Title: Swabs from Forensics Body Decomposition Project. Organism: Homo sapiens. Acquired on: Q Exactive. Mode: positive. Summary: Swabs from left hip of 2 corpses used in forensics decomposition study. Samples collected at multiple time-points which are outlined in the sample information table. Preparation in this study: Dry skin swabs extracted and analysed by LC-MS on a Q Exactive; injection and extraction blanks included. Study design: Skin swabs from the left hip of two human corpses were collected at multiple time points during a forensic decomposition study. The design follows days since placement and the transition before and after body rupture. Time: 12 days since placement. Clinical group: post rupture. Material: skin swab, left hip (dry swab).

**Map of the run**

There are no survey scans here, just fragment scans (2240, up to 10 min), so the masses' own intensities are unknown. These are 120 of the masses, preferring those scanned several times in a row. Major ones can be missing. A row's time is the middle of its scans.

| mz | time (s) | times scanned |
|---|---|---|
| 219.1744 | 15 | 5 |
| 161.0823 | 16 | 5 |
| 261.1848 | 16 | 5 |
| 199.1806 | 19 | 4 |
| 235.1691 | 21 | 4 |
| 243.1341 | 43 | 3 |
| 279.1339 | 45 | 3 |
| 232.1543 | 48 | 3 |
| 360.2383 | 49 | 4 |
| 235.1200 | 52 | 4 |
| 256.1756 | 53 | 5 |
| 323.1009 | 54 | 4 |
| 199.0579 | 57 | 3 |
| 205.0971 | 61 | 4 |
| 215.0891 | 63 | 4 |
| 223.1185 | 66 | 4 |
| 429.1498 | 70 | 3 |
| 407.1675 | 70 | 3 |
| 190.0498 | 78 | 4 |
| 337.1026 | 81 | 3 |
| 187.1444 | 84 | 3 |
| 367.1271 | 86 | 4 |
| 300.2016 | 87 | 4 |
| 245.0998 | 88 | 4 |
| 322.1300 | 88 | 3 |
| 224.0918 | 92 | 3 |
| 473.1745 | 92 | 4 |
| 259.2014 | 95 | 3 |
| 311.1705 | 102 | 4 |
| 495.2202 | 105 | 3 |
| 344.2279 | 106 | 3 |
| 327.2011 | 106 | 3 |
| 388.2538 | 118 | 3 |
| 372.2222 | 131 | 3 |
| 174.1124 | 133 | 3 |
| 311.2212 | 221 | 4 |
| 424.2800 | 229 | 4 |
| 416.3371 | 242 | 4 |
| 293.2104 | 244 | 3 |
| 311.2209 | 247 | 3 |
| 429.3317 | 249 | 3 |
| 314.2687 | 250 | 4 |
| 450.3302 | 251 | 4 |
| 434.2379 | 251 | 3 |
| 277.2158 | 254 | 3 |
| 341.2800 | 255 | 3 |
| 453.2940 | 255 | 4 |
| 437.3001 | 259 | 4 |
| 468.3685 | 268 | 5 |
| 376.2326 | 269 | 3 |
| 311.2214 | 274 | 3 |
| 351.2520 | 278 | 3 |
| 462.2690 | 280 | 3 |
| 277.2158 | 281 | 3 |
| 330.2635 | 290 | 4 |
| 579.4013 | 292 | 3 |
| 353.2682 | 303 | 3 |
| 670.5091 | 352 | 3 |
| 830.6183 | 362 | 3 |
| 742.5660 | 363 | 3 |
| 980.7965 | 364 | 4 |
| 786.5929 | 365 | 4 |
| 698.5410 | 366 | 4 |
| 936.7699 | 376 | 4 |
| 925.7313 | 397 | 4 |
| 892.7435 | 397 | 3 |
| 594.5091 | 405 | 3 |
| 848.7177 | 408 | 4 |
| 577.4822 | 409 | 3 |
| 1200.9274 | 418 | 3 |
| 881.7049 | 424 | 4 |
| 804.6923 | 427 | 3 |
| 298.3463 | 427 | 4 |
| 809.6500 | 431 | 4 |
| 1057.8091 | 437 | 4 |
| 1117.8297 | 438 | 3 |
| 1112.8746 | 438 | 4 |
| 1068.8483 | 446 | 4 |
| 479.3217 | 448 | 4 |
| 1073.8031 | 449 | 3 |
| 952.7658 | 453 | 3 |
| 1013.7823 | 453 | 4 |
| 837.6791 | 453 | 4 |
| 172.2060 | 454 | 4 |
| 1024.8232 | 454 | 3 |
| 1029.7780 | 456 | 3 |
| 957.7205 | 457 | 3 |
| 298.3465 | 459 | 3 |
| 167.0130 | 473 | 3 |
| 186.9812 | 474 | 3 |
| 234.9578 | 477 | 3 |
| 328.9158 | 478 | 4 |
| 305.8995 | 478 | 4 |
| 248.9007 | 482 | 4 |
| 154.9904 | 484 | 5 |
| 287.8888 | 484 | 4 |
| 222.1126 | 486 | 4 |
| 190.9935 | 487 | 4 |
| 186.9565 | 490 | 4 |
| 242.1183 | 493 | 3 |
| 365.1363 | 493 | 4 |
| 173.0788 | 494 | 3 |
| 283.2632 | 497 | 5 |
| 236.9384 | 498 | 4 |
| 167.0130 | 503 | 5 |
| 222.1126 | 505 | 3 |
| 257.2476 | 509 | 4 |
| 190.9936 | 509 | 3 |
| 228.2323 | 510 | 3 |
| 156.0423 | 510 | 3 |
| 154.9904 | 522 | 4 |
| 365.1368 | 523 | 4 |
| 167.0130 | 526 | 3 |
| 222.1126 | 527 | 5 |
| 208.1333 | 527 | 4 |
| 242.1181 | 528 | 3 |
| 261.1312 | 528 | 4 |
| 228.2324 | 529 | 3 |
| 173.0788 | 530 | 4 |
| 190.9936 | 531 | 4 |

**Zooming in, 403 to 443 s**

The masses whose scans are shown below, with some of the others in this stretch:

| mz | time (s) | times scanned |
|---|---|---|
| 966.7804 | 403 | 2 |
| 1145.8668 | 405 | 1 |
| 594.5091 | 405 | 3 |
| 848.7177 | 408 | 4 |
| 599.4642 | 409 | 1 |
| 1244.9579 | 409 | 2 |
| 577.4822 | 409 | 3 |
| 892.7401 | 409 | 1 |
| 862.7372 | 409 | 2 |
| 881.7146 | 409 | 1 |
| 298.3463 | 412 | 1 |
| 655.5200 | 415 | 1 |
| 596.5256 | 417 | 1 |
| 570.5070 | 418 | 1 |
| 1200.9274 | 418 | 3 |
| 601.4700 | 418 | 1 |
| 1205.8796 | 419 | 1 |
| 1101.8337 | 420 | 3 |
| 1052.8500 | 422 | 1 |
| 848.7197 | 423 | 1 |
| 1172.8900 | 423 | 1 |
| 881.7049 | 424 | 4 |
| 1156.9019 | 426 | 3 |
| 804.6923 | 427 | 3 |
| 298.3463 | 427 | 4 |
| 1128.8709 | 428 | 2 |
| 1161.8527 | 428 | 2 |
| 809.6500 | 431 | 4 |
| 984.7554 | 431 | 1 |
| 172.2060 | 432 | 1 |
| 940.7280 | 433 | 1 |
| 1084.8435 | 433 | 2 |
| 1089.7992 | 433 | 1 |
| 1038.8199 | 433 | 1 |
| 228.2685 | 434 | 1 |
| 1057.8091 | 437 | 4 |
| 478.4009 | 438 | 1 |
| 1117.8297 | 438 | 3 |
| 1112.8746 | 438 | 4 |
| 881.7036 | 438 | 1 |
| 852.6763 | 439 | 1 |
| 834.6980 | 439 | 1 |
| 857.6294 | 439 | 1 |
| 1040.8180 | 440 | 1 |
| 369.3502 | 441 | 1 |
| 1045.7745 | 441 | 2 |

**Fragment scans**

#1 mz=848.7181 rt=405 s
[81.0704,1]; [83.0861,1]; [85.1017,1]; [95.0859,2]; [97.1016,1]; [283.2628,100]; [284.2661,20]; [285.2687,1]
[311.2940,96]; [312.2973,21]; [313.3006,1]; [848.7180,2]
[M+NH4]+ of C48H94O10; probably CCCCCCCCCCCCCCCCCC(=O)OCCOCCOCCOCCOCCOCCOCCOC(=O)CCCCCCCCCCCCCCC or a near isomer.
Peak formulas, by exact mass:
848.7180 C48H98NO10+ precursor
311.2940 C20H39O2+
283.2628 C18H35O2+

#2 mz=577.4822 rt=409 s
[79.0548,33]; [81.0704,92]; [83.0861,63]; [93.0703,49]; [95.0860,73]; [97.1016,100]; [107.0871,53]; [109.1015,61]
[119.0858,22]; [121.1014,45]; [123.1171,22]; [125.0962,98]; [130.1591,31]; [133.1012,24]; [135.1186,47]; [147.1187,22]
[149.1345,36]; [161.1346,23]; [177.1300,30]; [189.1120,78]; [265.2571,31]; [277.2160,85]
Tentative composition C36H65O5+.
Peak formulas, by exact mass:
277.2160 C18H29O2+
189.1120 C9H17O4+
125.0962 C8H13O+
123.1171 C9H15+
121.1014 C9H13+
119.0858 C9H11+
109.1015 C8H13+
97.1016 C7H13+
95.0860 C7H11+
93.0703 C7H9+
83.0861 C6H11+
81.0704 C6H9+
79.0548 C6H7+

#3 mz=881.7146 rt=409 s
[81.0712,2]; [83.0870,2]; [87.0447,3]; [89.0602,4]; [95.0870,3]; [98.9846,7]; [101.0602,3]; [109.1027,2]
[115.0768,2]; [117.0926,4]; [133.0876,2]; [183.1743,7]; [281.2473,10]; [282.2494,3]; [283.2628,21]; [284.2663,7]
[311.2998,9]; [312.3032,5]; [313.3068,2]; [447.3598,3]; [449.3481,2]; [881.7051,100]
Small ions: 101.0602 C5H9O2+, 89.0602 C4H9O2+, 87.0447 C4H7O2+. Possible markers: 89.0602 (polyethylene glycol unit).

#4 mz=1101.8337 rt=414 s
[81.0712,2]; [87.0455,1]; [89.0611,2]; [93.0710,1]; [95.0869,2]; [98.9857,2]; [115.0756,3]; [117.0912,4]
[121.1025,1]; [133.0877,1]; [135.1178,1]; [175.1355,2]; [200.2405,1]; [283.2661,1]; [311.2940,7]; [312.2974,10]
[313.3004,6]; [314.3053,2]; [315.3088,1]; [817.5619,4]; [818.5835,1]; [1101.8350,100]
Small ions: 135.1178 C10H15+, 93.0710 C7H9+.

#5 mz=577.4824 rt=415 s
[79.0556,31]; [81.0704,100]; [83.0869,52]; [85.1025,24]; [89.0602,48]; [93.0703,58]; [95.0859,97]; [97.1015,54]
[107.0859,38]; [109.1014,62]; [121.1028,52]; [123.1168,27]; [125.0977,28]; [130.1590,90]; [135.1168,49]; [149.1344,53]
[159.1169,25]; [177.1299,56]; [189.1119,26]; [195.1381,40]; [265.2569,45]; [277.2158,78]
Tentative composition C36H65O5+. This ion alone may not settle the call.
Peak formulas, by exact mass:
277.2158 C18H29O2+
195.1381 C12H19O2+
189.1119 C9H17O4+
159.1169 C12H15+
135.1168 C10H15+
123.1168 C9H15+
109.1014 C8H13+
107.0859 C8H11+
97.1015 C7H13+
95.0859 C7H11+
93.0703 C7H9+
81.0704 C6H9+

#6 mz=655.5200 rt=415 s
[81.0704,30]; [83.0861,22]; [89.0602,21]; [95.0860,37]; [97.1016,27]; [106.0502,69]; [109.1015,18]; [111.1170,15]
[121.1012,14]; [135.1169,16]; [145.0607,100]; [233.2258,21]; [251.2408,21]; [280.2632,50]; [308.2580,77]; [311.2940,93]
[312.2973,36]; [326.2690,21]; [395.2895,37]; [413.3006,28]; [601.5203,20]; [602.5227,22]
Likely formula C37H70N2O7 ([M+H]+, ion C37H71N2O7+).
Peak formulas, by exact mass:
413.3006 C22H41N2O5+
395.2895 C22H39N2O4+
326.2690 C19H36NO3+
311.2940 C20H39O2+
308.2580 C19H34NO2+
280.2632 C18H34NO+
233.2258 C17H29+
145.0607 C5H9N2O3+
135.1169 C10H15+
121.1012 C9H13+
111.1170 C8H15+
109.1015 C8H13+
106.0502 C3H8NO3+
97.1016 C7H13+
95.0860 C7H11+
83.0861 C6H11+
81.0704 C6H9+

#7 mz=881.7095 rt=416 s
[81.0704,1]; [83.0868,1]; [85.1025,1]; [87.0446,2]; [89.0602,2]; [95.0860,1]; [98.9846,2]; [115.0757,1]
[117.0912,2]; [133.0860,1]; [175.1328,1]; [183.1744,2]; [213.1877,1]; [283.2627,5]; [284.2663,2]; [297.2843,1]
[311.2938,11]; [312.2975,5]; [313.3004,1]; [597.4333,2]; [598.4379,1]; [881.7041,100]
Tentative composition C50H98NaO10+. This scan alone may not settle the call.
Possible structures for C50H98O10 [M+Na]+ (probability):
CCCCCCCCCCCCCCCCCC(=O)OCCOCCOCCOCCOCCOCCOCCOC(=O)CCCCCCCCCCCCCCCCC, p=0.24
something else, p=0.76
Peak formulas, by exact mass:
881.7041 C50H98NaO10+ precursor
597.4333 C32H62NaO8+
311.2938 C20H39O2+
283.2627 C18H35O2+
183.1744 C12H23O+
175.1328 C9H19O3+
117.0912 C6H13O2+
115.0757 C6H11O2+
95.0860 C7H11+
87.0446 C4H7O2+
81.0704 C6H9+

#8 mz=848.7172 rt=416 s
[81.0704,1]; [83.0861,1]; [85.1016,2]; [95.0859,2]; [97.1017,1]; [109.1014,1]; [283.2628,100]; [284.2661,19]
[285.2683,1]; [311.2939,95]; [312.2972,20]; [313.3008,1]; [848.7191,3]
[M+NH4]+ of C48H94O10; probably CCCCCCCCCCCCCCCCCC(=O)OCCOCCOCCOCCOCCOCCOCCOC(=O)CCCCCCCCCCCCCCC or a near isomer. Class: Glycerolipids.
Peak formulas, by exact mass:
848.7191 C48H98NO10+ precursor
311.2939 C20H39O2+
283.2628 C18H35O2+

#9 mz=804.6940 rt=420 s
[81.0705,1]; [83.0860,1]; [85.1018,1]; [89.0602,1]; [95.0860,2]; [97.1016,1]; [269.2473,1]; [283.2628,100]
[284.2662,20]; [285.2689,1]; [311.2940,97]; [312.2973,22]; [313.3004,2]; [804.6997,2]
[M+NH4]+ of C46H90O9; probably CCCCCCCCCCCCCCCCCC(=O)OCCOCCOCCOCCOCCOCCOC(=O)CCCCCCCCCCCCCCC or a near isomer.
Peak formulas, by exact mass:
804.6997 C46H94NO9+ precursor
311.2940 C20H39O2+
283.2628 C18H35O2+

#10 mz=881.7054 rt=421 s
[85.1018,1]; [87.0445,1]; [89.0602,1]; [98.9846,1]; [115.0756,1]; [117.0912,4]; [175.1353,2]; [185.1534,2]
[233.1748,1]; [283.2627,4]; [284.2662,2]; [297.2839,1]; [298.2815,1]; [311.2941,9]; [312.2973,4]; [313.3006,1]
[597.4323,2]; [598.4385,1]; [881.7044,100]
Likely formula C50H98O10 ([M+Na]+, ion C50H98NaO10+).
Possible structures for C50H98O10 [M+Na]+ (probability):
CCCCCCCCCCCCCCCCCC(=O)OCCOCCOCCOCCOCCOCCOCCOC(=O)CCCCCCCCCCCCCCCCC, p=0.45
CCCCCCCCCCCCCCCCCC(=O)OCC(COCCOCCOCCOCCOCCOC)OC(=O)CCCCCCCCCCCCCCCCC, p=0.04
something else, p=0.51
Peak formulas, by exact mass:
881.7044 C50H98NaO10+ precursor
597.4323 C32H62NaO8+
311.2941 C20H39O2+
283.2627 C18H35O2+
233.1748 C12H25O4+
185.1534 C11H21O2+
117.0912 C6H13O2+
115.0756 C6H11O2+
87.0445 C4H7O2+
85.1018 C6H13+

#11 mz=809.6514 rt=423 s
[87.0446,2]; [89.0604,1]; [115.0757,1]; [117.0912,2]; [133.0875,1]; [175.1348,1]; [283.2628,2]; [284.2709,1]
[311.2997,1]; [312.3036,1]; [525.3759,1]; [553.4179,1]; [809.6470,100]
Comes out with scan 9, and the two masses fit one molecule, C46H90O9, as [M+NH4]+ there and [M+Na]+ here. [M+Na]+ of C46H90O9; a weak lead is CCCCCCCCCCCCCCCCCC(=O)OCCOCCOCCOCCOCCOCCOC(=O)CCCCCCCCCCCCCCC or something close to it. This ion alone may not settle the call.
Peak formulas, by exact mass:
809.6470 C46H90NaO9+ precursor
525.3759 C28H54NaO7+
283.2628 C18H35O2+
117.0912 C6H13O2+
115.0757 C6H11O2+
87.0446 C4H7O2+

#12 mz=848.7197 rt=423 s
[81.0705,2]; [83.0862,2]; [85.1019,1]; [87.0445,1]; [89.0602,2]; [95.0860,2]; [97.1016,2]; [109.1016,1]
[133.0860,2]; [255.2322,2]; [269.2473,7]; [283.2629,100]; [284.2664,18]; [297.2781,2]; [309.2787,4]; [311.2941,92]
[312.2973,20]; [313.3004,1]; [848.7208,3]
[M+NH4]+ of C48H94O10; probably CCCCCCCCCCCCCCCCCC(=O)OCCOCCOCCOCCOCCOCCOCCOC(=O)CCCCCCCCCCCCCCC or a near isomer. Class: Glycerolipids.
Peak formulas, by exact mass:
848.7208 C48H98NO10+ precursor
311.2941 C20H39O2+
309.2787 C20H37O2+
283.2629 C18H35O2+
269.2473 C17H33O2+

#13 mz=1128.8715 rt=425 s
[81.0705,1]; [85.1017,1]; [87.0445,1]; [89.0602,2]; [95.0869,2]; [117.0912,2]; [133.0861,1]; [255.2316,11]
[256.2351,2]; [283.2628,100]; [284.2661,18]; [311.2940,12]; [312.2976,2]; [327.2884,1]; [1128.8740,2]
Tentative composition C60H122NO17+.
Possible structures for C60H118O17 [M+NH4]+ (probability):
CCCCCCCCCCCCCCCC(=O)OCCOCCOCCOCCOCCOCCOCCOCCOCCOCCOCCOCCOCCOCCOC(=O)CCCCCCCCCCCCCCC (in silico), p=0.14
something else, p=0.86
Peak formulas, by exact mass:
1128.8740 C60H122NO17+ precursor
311.2940 C20H39O2+
283.2628 C18H35O2+
255.2316 C16H31O2+

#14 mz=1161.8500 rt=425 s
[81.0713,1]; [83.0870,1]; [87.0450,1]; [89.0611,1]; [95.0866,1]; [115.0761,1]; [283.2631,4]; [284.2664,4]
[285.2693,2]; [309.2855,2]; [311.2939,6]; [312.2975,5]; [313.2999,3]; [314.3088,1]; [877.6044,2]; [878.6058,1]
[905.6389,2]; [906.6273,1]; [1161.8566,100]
Small ions: 115.0761 C6H11O2+, 95.0866 C7H11+, 87.0450 C4H7O2+.

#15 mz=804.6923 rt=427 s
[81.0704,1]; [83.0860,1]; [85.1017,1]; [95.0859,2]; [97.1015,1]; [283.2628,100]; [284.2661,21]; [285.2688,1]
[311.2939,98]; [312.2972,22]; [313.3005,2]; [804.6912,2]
[M+NH4]+ of C46H90O9; probably CCCCCCCCCCCCCCCCCC(=O)OCCOCCOCCOCCOCCOCCOC(=O)CCCCCCCCCCCCCCC or a near isomer.
Peak formulas, by exact mass:
804.6912 C46H94NO9+ precursor
311.2939 C20H39O2+
283.2628 C18H35O2+

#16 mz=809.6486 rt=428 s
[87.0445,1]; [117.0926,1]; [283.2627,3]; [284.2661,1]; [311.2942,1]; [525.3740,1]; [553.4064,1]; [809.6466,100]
Elutes with scan 9, and the two masses fit one molecule, C46H90O9, as [M+NH4]+ there and [M+Na]+ here. [M+Na]+ of C46H90O9; a weak lead is CCCCCCCCCCCCCCCCCC(=O)OCCOCCOCCOCCOCCOCCOC(=O)CCCCCCCCCCCCCCC or something close to it. This ion alone may not settle the call.
Peak formulas, by exact mass:
809.6466 C46H90NaO9+ precursor
553.4064 C30H58NaO7+
525.3740 C28H54NaO7+
311.2942 C20H39O2+
283.2627 C18H35O2+
87.0445 C4H7O2+

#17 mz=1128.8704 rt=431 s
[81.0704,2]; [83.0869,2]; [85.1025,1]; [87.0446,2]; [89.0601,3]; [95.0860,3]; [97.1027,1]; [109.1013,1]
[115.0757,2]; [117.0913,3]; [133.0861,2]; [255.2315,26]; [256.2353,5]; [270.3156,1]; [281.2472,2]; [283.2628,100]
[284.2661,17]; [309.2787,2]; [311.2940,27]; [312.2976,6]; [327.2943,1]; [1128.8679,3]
Tentative composition C60H122NO17+.
Possible structures for C60H118O17 [M+NH4]+ (probability):
CCCCCCCCCCCCCCCC(=O)OCCOCCOCCOCCOCCOCCOCCOCCOCCOCCOCCOCCOCCOCCOC(=O)CCCCCCCCCCCCCCC (in silico), p=0.14
something else, p=0.86
Peak formulas, by exact mass:
1128.8679 C60H122NO17+ precursor
311.2940 C20H39O2+
283.2628 C18H35O2+
255.2315 C16H31O2+

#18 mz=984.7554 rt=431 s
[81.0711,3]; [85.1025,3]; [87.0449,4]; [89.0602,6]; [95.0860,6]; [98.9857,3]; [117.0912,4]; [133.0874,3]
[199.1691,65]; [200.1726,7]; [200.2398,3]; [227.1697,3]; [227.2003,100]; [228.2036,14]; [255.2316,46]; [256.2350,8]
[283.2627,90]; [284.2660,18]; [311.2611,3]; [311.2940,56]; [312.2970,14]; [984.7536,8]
[M+NH4]+ of C52H102O15; a weak lead is CCCCCCCCCCCCCCCC(=O)OCCOCCOCCOCCOCCOCCOCCOCCOCCOCCOCCOCCOC(=O)CCCCCCCCCCC or something close to it. Class: Glycerolipids.
Peak formulas, by exact mass:
984.7536 C52H106NO15+ precursor
311.2940 C20H39O2+
283.2627 C18H35O2+
255.2316 C16H31O2+
227.2003 C14H27O2+
199.1691 C12H23O2+
117.0912 C6H13O2+
95.0860 C7H11+

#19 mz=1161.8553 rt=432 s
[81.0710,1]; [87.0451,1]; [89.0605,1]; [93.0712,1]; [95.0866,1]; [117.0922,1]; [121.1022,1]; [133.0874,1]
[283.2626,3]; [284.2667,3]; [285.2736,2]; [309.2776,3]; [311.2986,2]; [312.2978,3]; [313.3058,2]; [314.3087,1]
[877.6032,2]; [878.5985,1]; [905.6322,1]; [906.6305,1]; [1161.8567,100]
Small ions: 121.1022 C9H13+, 117.0922 C6H13O2+, 95.0866 C7H11+, 89.0605 C4H9O2+, 87.0451 C4H7O2+, 81.0710 C6H9+. Possible markers: 89.0605 (polyethylene glycol unit).

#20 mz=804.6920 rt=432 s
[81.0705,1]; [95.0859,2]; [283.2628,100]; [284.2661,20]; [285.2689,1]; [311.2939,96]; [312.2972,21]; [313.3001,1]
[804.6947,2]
[M+NH4]+ of C46H90O9; probably CCCCCCCCCCCCCCCCCC(=O)OCCOCCOCCOCCOCCOCCOC(=O)CCCCCCCCCCCCCCC or a near isomer.
Peak formulas, by exact mass:
804.6947 C46H94NO9+ precursor
311.2939 C20H39O2+
283.2628 C18H35O2+

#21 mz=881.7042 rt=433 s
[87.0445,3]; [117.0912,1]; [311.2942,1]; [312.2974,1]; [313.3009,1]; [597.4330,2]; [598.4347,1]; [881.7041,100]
Likely formula C50H98O10 ([M+Na]+, ion C50H98NaO10+).
Possible structures for C50H98O10 [M+Na]+ (probability):
CCCCCCCCCCCCCCCCCC(=O)OCCOCCOCCOCCOCCOCCOCCOC(=O)CCCCCCCCCCCCCCCCC, p=0.45
CCCCCCCCCCCCCCCCCC(=O)OCC(COCCOCCOCCOCCOCCOC)OC(=O)CCCCCCCCCCCCCCCCC, p=0.04
something else, p=0.51
Peak formulas, by exact mass:
881.7041 C50H98NaO10+ precursor
597.4330 C32H62NaO8+
311.2942 C20H39O2+
117.0912 C6H13O2+
87.0445 C4H7O2+

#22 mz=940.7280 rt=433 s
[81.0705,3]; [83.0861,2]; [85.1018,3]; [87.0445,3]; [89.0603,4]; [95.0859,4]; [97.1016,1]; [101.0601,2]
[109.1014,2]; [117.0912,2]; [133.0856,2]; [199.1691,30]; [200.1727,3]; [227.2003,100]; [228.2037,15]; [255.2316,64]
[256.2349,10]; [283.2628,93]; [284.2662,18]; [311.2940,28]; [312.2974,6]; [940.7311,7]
[M+NH4]+ of C50H98O14; a weak lead is CCCCCCCCCCCCCCCC(=O)OCCOCCOCCOCCOCCOCCOCCOCCOCCOCCOCCOC(=O)CCCCCCCCCCC or something close to it. Class: Glycerolipids.
Peak formulas, by exact mass:
940.7311 C50H102NO14+ precursor
311.2940 C20H39O2+
283.2628 C18H35O2+
255.2316 C16H31O2+
227.2003 C14H27O2+
199.1691 C12H23O2+
95.0859 C7H11+

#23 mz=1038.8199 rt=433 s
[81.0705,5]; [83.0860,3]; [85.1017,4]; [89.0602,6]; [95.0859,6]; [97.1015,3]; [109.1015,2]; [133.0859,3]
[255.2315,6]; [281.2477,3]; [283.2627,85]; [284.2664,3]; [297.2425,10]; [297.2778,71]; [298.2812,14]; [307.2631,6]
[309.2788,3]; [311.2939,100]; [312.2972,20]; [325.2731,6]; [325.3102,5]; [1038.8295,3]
Small ions: 95.0859 C7H11+, 89.0602 C4H9O2+, 81.0705 C6H9+.

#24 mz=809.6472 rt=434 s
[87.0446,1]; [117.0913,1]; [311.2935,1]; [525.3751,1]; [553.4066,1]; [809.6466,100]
This mass peaks at the same time as that of scan 9, and the two masses fit one molecule, C46H90O9, as [M+NH4]+ there and [M+Na]+ here. [M+Na]+ of C46H90O9; a weak lead is CCCCCCCCCCCCCCCCCC(=O)OCCOCCOCCOCCOCCOCCOC(=O)CCCCCCCCCCCCCCC or something close to it. This ion alone may not settle the call.
Peak formulas, by exact mass:
809.6466 C46H90NaO9+ precursor
553.4066 C30H58NaO7+
525.3751 C28H54NaO7+
311.2935 C20H39O2+
117.0913 C6H13O2+
87.0446 C4H7O2+

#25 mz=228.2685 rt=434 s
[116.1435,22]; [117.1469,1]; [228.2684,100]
Ion formula C15H34N+; adduct and structure open.
Peak formulas, by exact mass:
228.2684 C15H34N+ precursor
116.1435 C7H18N+

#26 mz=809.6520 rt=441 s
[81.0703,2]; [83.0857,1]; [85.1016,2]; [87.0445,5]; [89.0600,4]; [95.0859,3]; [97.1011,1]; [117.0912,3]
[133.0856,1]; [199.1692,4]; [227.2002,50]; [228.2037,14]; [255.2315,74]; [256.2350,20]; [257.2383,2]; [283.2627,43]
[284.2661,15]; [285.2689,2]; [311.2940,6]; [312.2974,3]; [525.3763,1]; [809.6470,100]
This mass peaks at the same time as that of scan 9, and together they fit one molecule, C46H90O9, as [M+NH4]+ there and [M+Na]+ here. Going by this scan only: Small ions: 89.0600 C4H9O2+, 87.0445 C4H7O2+.

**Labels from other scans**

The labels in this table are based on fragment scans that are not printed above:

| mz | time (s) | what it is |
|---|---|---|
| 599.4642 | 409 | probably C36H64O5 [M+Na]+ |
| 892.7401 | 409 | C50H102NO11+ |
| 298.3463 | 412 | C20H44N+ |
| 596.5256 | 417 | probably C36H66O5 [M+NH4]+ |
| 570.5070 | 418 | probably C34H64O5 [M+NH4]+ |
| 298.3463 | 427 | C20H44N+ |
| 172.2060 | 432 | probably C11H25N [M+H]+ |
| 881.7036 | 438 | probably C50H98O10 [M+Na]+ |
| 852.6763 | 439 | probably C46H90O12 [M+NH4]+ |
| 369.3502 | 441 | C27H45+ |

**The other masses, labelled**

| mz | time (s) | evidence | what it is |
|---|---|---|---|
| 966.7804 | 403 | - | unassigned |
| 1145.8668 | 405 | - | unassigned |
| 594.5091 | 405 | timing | probably [M+NH4]+ of the molecule that gives 599.4642 (C36H64O5) |
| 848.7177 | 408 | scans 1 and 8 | likely CCCCCCCCCCCCCCCCCC(=O)OCCOCCOCCOCCOCCOCCOCCOC(=O)CCCCCCCCCCCCCCC or an isomer, C48H94O10 [M+NH4]+, usually a lab contaminant |
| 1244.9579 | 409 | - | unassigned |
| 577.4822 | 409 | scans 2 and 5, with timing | probably [M+H]+ of the molecule that gives 599.4642 (C36H64O5) |
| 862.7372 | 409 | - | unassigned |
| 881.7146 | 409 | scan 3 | unassigned |
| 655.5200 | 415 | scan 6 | probably C37H70N2O7 [M+H]+ |
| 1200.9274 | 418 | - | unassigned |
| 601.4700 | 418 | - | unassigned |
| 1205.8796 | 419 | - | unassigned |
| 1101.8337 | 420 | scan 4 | unassigned |
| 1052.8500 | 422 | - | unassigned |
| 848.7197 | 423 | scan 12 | likely CCCCCCCCCCCCCCCCCC(=O)OCCOCCOCCOCCOCCOCCOCCOC(=O)CCCCCCCCCCCCCCC or an isomer, C48H94O10 [M+NH4]+, usually a lab contaminant |
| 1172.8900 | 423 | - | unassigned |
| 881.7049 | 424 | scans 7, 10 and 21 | probably C50H98O10 [M+Na]+ |
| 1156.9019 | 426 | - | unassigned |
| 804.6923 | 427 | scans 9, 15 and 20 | likely CCCCCCCCCCCCCCCCCC(=O)OCCOCCOCCOCCOCCOCCOC(=O)CCCCCCCCCCCCCCC or an isomer, C46H90O9 [M+NH4]+, usually a lab contaminant |
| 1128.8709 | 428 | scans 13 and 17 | tentatively C60H122NO17+ |
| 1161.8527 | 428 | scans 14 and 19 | unassigned |
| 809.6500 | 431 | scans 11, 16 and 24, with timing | probably [M+Na]+ of the molecule that gives 804.6923 (C46H90O9), usually a lab contaminant |
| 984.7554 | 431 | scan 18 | tentatively CCCCCCCCCCCCCCCC(=O)OCCOCCOCCOCCOCCOCCOCCOCCOCCOCCOCCOCCOC(=O)CCCCCCCCCCC or an isomer, C52H102O15 [M+NH4]+, usually a lab contaminant |
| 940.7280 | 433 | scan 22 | tentatively CCCCCCCCCCCCCCCC(=O)OCCOCCOCCOCCOCCOCCOCCOCCOCCOCCOCCOC(=O)CCCCCCCCCCC or an isomer, C50H98O14 [M+NH4]+, usually a lab contaminant |
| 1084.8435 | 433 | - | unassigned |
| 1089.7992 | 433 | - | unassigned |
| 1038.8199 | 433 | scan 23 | unassigned |
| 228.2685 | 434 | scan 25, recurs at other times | C15H34N+ (perhaps background, or a peak's tail) |
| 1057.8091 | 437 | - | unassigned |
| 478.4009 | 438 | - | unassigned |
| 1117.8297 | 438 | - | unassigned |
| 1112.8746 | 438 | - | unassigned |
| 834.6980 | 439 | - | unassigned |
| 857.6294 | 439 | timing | probably [M+Na]+ of the molecule that gives 852.6763 (C46H90O12) |
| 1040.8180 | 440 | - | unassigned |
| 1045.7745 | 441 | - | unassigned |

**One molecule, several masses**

- At 409 s, 3 masses probably come from one molecule, C36H64O5: 599.4642 [M+Na]+, 577.4822 [M+H]+ and 594.5091 [M+NH4]+.
- At 427 s, 2 masses probably come from one molecule, likely CCCCCCCCCCCCCCCCCC(=O)OCCOCCOCCOCCOCCOCCOC(=O)CCCCCCCCCCCCCCC or an isomer (C46H90O9), usually a lab contaminant: 804.6923 [M+NH4]+ and 809.6500 [M+Na]+.
- At 439 s, 2 masses probably come from one molecule, C46H90O12: 852.6763 [M+NH4]+ and 857.6294 [M+Na]+.